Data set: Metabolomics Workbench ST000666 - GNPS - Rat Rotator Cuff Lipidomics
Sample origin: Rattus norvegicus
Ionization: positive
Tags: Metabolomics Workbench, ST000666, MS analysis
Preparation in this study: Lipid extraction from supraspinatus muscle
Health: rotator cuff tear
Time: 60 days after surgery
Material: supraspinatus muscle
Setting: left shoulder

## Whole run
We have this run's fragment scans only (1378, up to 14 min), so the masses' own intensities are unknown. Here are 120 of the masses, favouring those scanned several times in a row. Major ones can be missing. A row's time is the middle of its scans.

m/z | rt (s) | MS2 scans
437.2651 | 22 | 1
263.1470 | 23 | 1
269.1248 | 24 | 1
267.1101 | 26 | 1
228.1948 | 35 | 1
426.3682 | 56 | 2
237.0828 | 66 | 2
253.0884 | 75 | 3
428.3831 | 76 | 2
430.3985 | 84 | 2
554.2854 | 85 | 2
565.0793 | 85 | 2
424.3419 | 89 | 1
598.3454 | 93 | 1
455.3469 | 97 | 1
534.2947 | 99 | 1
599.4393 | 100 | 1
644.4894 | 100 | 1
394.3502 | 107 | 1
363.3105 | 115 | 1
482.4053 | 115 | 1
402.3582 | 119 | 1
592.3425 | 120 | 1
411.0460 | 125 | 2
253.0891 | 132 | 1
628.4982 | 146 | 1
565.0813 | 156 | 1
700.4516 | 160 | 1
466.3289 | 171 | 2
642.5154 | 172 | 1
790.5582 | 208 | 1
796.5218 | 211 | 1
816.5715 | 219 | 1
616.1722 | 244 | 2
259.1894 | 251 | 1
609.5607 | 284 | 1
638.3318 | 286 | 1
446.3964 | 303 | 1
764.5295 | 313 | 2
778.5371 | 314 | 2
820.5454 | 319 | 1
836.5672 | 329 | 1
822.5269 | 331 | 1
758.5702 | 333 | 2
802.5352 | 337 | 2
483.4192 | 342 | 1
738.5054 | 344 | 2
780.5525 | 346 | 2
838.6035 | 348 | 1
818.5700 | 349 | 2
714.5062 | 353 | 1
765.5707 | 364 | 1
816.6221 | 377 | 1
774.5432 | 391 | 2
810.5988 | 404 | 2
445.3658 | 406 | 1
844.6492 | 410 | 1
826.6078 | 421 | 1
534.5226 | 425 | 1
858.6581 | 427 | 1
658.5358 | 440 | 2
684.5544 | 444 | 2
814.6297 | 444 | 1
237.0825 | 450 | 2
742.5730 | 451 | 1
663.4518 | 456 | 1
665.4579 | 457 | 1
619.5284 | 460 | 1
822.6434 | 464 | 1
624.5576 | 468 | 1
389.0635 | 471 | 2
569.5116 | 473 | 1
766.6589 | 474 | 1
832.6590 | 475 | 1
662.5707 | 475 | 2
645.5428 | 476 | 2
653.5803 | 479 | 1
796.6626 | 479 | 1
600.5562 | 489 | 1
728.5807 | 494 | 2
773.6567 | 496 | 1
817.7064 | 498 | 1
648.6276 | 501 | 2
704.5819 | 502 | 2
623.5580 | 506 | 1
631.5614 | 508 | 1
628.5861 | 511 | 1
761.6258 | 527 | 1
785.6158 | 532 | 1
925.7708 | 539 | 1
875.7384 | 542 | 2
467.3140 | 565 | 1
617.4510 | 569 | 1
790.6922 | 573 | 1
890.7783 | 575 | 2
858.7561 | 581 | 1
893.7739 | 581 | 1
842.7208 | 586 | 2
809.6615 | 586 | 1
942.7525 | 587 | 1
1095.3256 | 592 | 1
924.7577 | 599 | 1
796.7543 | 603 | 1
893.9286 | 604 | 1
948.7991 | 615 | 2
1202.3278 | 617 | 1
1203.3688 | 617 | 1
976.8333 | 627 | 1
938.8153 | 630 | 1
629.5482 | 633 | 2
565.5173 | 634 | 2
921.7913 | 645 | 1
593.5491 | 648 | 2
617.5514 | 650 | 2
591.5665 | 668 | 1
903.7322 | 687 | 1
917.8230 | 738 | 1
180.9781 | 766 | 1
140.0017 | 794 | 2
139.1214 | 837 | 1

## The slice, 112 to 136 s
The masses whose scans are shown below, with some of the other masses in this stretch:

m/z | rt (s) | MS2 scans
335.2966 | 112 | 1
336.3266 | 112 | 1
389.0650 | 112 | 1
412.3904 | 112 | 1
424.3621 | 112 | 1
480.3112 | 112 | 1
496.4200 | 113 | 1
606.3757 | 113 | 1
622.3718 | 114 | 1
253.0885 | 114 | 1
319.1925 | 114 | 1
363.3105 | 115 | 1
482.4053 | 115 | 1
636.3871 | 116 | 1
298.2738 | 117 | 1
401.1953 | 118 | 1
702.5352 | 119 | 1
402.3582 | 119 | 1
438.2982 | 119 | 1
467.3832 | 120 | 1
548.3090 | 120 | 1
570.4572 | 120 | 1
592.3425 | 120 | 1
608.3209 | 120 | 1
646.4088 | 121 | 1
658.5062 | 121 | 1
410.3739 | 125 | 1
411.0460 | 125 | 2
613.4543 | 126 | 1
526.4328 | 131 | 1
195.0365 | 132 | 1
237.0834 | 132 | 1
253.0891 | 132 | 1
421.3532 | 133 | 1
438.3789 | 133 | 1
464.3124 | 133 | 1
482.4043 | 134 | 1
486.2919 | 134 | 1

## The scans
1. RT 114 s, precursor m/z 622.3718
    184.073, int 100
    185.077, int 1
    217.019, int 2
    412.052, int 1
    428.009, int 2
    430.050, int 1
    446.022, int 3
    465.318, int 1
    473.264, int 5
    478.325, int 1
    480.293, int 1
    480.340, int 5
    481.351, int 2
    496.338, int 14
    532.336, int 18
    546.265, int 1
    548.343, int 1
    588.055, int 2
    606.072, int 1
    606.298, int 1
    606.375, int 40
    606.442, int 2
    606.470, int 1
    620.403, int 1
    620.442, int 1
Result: A weak lead: PC 22:2;O2, C30H56NO10P, [M+H]+. Confidence 0.59.
Peak assignments:
  496.338: C24H51NO7P+
  473.264: C24H42O7P+
  184.073: C5H15NO4P+

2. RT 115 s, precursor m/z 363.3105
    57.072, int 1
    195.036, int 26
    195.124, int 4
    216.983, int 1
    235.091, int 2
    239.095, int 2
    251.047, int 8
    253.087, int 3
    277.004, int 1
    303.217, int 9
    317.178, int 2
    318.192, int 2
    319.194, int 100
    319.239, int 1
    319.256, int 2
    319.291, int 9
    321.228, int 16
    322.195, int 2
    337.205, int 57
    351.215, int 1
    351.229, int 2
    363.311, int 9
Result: Best ion formula, uncertain: C20H43O5+. This ion alone may not settle the call. Much of the strong signal is not assigned to this ion.

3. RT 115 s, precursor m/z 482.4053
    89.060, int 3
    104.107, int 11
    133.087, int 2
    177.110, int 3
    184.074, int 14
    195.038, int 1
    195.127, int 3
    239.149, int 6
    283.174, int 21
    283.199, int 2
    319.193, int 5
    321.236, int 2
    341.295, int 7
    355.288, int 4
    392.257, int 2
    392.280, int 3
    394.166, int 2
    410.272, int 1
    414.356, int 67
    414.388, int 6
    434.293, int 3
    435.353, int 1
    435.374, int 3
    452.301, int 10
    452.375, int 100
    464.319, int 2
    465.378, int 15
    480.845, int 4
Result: Best ion formula, uncertain: C25H56NO7+. This spectrum alone may not be enough to confirm it.

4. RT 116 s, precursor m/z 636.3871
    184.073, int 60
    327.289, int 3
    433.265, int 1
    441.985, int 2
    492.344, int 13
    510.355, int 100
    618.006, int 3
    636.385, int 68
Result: Ranked ion formulas (unconfirmed): C38H54NO7+, score 0.09. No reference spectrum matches.

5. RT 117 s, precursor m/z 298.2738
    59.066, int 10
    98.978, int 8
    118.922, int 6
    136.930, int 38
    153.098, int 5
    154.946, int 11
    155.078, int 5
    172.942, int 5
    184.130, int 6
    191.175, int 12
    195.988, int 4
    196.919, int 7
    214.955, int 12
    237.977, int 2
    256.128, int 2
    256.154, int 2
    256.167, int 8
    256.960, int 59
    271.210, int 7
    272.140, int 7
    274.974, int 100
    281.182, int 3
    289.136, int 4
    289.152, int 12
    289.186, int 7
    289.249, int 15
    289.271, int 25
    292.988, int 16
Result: Best ion formula, uncertain: C18H36NO2+. Much of the strong signal is not assigned to this ion.

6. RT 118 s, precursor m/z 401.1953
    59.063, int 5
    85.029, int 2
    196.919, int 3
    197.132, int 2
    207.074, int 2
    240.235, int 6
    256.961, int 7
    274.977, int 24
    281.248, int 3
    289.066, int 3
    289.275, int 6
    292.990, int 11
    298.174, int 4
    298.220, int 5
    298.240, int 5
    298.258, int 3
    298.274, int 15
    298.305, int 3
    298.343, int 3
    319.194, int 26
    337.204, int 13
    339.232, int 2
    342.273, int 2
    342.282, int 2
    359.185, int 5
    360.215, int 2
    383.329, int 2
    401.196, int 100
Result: Losses from the precursor: C2H2O to 359.185. Low-mass fragments fit 85.029 C4H5O2+. No confident formula. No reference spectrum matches.

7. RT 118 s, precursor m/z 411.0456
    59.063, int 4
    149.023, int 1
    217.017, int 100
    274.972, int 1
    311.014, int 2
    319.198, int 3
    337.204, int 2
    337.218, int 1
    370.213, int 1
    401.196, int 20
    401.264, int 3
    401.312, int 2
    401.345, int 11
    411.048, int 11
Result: Ranked ion formulas (unconfirmed): C16H15N2O9S+, score 0.18. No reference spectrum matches.

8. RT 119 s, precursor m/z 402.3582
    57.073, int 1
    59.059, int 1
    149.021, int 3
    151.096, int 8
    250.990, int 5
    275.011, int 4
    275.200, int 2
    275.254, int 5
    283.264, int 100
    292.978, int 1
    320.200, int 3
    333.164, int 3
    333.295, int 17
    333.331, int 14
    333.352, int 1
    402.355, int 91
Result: Best ion formula, uncertain: C23H48NO4+. This scan alone may not settle the call. Confidence 0.85.
Peak assignments:
  402.355: precursor
  283.264: C18H35O2+
  151.096: C6H15O4+

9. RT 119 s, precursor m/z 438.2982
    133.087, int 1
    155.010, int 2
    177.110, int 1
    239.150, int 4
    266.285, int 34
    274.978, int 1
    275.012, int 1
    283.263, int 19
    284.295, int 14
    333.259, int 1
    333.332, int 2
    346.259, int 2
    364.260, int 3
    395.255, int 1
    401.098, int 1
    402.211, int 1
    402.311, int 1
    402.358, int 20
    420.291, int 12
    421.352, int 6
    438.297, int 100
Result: Likely the lipid LPE O-16:1 (C21H44NO6P, [M+H]+). Confidence 0.87.
Peak assignments:
  438.297: precursor
  395.255: C19H40O6P+ (C2H5N lost)
  364.260: C18H39NO4P+ (C3H6O2 lost)
  284.295: C18H38NO+
  283.263: C18H35O2+
  266.285: C18H36N+
  155.010: C3H8O5P+

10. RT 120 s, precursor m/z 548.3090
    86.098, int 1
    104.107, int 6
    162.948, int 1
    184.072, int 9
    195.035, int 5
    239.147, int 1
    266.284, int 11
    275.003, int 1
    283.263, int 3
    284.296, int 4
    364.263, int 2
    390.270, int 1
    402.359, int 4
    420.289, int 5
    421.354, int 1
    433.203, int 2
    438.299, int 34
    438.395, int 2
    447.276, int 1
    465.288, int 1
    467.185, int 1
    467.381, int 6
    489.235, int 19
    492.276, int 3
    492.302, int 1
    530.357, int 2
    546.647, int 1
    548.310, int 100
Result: Losses from the precursor: C3H9N to 489.235. Low-mass fragments fit 104.107 C5H14NO+. No confident formula. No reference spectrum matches.

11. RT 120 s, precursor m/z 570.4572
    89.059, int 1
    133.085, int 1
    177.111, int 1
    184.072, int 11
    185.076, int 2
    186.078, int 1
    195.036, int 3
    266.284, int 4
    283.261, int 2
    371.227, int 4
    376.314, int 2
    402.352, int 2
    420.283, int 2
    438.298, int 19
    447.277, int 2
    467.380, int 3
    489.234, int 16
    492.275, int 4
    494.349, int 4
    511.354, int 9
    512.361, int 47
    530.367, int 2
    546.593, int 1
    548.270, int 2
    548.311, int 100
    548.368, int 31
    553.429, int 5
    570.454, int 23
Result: Best ion formula, uncertain: C29H64NO9+. This scan alone may not settle the call. Much of the strong signal is not assigned to this ion.

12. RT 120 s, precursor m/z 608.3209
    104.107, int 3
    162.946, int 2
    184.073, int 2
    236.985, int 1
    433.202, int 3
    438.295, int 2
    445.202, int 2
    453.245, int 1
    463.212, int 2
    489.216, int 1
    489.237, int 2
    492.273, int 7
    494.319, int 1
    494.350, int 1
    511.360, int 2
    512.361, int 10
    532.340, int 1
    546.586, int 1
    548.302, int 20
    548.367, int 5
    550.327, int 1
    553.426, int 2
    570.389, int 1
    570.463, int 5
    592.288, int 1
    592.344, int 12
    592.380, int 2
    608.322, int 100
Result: Losses from the precursor: C2H4O2 to 548.302. Low-mass fragments fit 104.107 C5H14NO+. No confident formula. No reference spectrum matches.

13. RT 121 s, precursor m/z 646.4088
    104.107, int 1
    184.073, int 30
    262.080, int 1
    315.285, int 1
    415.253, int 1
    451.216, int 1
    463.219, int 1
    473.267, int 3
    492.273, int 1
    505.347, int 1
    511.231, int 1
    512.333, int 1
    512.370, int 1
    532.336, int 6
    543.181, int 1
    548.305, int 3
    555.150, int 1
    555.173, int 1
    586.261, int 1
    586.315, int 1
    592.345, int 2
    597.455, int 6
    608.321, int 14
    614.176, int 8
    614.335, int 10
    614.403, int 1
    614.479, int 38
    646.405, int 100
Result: Best ion formula, uncertain: C33H61NO9P+. This scan alone may not settle the call.

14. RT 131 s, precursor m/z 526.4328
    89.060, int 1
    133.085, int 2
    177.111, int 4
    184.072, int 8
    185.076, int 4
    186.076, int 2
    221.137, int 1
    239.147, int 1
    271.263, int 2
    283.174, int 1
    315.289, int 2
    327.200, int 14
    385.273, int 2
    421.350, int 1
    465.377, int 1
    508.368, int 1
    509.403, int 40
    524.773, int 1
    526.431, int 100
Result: Ion C27H60NO8+, likely [M+NH4]+ of C27H56O8; structure open. Confidence 0.93. Likely class: Organooxygen compounds.
Peak assignments:
  526.431: precursor
  509.403: C27H57O8+ (NH3 lost)
  327.200: C14H31O8+
  271.263: C17H35O2+
Structure candidates for C27H56O8 [M+NH4]+, most likely first:
  CCCCCCCCCCCCCOCCOCCOCCOCCOCCOCCOCCO 38%
  CC(C)CCCCCCCCCCOCCOCCOCCOCCOCCOCCOCCO 9%
  something else 53%

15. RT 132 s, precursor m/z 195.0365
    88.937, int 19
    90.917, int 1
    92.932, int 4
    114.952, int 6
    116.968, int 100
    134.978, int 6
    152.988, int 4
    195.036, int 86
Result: Likely inorganic or metal-containing ion. Confidence 0.80.

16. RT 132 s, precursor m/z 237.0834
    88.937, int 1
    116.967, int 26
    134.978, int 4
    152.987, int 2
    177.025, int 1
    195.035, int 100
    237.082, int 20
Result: Likely inorganic or metal-containing ion. Confidence 0.93.

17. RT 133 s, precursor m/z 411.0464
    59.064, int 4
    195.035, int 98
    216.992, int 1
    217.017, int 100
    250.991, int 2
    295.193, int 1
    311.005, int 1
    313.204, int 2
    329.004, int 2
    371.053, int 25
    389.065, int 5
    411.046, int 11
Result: Ranked ion formulas (unconfirmed): C16H15N2O9S+, score 0.18. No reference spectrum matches.

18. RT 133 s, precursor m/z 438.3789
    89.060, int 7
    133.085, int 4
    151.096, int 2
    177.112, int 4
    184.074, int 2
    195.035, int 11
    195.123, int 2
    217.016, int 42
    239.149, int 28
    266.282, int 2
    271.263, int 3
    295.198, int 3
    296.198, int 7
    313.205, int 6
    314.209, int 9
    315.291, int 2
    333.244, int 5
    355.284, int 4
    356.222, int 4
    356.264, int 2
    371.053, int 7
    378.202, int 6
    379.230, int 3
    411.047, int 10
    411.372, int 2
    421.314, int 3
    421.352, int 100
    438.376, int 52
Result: Ion C23H52NO6+, likely [M+NH4]+ of C23H48O6; structure open. Confidence 0.92. Likely class: Organooxygen compounds. This scan alone may not settle the call.
Peak assignments:
  438.376: precursor
  421.352: C23H49O6+ (NH3 lost)
  239.149: C10H23O6+

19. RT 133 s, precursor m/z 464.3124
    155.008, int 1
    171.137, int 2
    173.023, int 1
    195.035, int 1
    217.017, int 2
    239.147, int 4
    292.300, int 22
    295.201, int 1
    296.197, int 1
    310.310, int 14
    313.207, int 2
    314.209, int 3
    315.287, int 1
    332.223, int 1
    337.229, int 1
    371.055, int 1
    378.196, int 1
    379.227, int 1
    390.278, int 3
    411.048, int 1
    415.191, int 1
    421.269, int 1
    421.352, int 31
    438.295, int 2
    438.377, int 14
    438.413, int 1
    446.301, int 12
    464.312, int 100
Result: Ion formula C23H47NO6P+; adduct and structure open. Confidence 0.98.
Peak assignments:
  464.312: precursor
  446.301: C23H45NO5P+ (H2O lost)
  390.278: C20H41NO4P+ (C3H6O2 lost)
  314.209: C13H33NO5P+
  310.310: C20H40NO+
  292.300: C20H38N+
  171.137: C10H19O2+

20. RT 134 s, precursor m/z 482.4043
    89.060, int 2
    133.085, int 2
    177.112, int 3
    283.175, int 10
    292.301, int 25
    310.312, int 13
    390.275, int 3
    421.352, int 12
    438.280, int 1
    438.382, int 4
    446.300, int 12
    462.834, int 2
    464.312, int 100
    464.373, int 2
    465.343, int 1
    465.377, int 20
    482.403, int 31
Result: Best ion formula, uncertain: C25H56NO7+. Much of the strong signal is not assigned to this ion.

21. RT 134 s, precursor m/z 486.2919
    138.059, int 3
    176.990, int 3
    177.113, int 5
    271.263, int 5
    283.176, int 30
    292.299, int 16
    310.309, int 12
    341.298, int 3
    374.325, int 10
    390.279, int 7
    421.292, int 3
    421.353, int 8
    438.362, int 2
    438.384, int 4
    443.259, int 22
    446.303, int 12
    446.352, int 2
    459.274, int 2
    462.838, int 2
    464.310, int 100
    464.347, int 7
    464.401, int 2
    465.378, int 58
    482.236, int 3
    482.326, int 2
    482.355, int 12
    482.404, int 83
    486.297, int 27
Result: Best ion formula, uncertain: C23H46NNaO6P+. This ion alone may not settle the call. Much of the strong signal is not assigned to this ion.

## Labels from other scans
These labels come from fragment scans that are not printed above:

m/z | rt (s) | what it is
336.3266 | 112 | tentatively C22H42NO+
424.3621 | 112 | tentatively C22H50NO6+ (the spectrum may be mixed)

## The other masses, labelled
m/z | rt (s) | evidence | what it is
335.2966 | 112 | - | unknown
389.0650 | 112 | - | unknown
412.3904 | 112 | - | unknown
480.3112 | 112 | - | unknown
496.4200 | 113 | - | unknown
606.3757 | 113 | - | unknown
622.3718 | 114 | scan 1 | tentatively PC 22:2;O2, C30H56NO10P [M+H]+
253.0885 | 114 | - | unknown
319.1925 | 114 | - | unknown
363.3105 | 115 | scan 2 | tentatively C20H43O5+ (the spectrum may be mixed)
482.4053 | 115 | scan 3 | tentatively C25H56NO7+, in a PEG-type series, so probably a contaminant
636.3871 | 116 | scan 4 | unknown
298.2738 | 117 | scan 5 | tentatively C18H36NO2+ (the spectrum may be mixed)
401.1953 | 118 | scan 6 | unknown
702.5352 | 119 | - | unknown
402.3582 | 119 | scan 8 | tentatively C23H48NO4+
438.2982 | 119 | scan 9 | likely LPE O-16:1, C21H44NO6P [M+H]+
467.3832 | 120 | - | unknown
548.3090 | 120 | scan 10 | unknown
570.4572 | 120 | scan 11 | tentatively C29H64NO9+ (the spectrum may be mixed), in a PEG-type series, so probably a contaminant
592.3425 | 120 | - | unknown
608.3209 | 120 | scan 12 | unknown
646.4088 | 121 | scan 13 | tentatively C33H61NO9P+
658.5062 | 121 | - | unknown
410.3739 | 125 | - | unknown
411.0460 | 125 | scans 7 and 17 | unknown
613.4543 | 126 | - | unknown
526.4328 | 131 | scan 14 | probably C27H56O8 [M+NH4]+, in a PEG-type series, so probably a contaminant
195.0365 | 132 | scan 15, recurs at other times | probably an inorganic or metal-containing ion (perhaps background, or a peak's tail)
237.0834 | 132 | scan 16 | probably an inorganic or metal-containing ion
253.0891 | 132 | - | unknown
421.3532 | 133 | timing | probably [M+H]+ of the molecule that gives 438.3789 (C23H48O6), in a PEG-type series, so probably a contaminant
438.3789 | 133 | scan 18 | probably C23H48O6 [M+NH4]+, in a PEG-type series, so probably a contaminant
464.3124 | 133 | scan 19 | C23H47NO6P+
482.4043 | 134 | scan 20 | tentatively C25H56NO7+ (the spectrum may be mixed), in a PEG-type series, so probably a contaminant
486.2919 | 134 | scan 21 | tentatively C23H46NNaO6P+ (the spectrum may be mixed)

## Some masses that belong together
- At 133 s, 2 masses probably come from one molecule, C23H48O6, in a PEG-type series, so probably a contaminant: 438.3789 [M+NH4]+ and 421.3532 [M+H]+.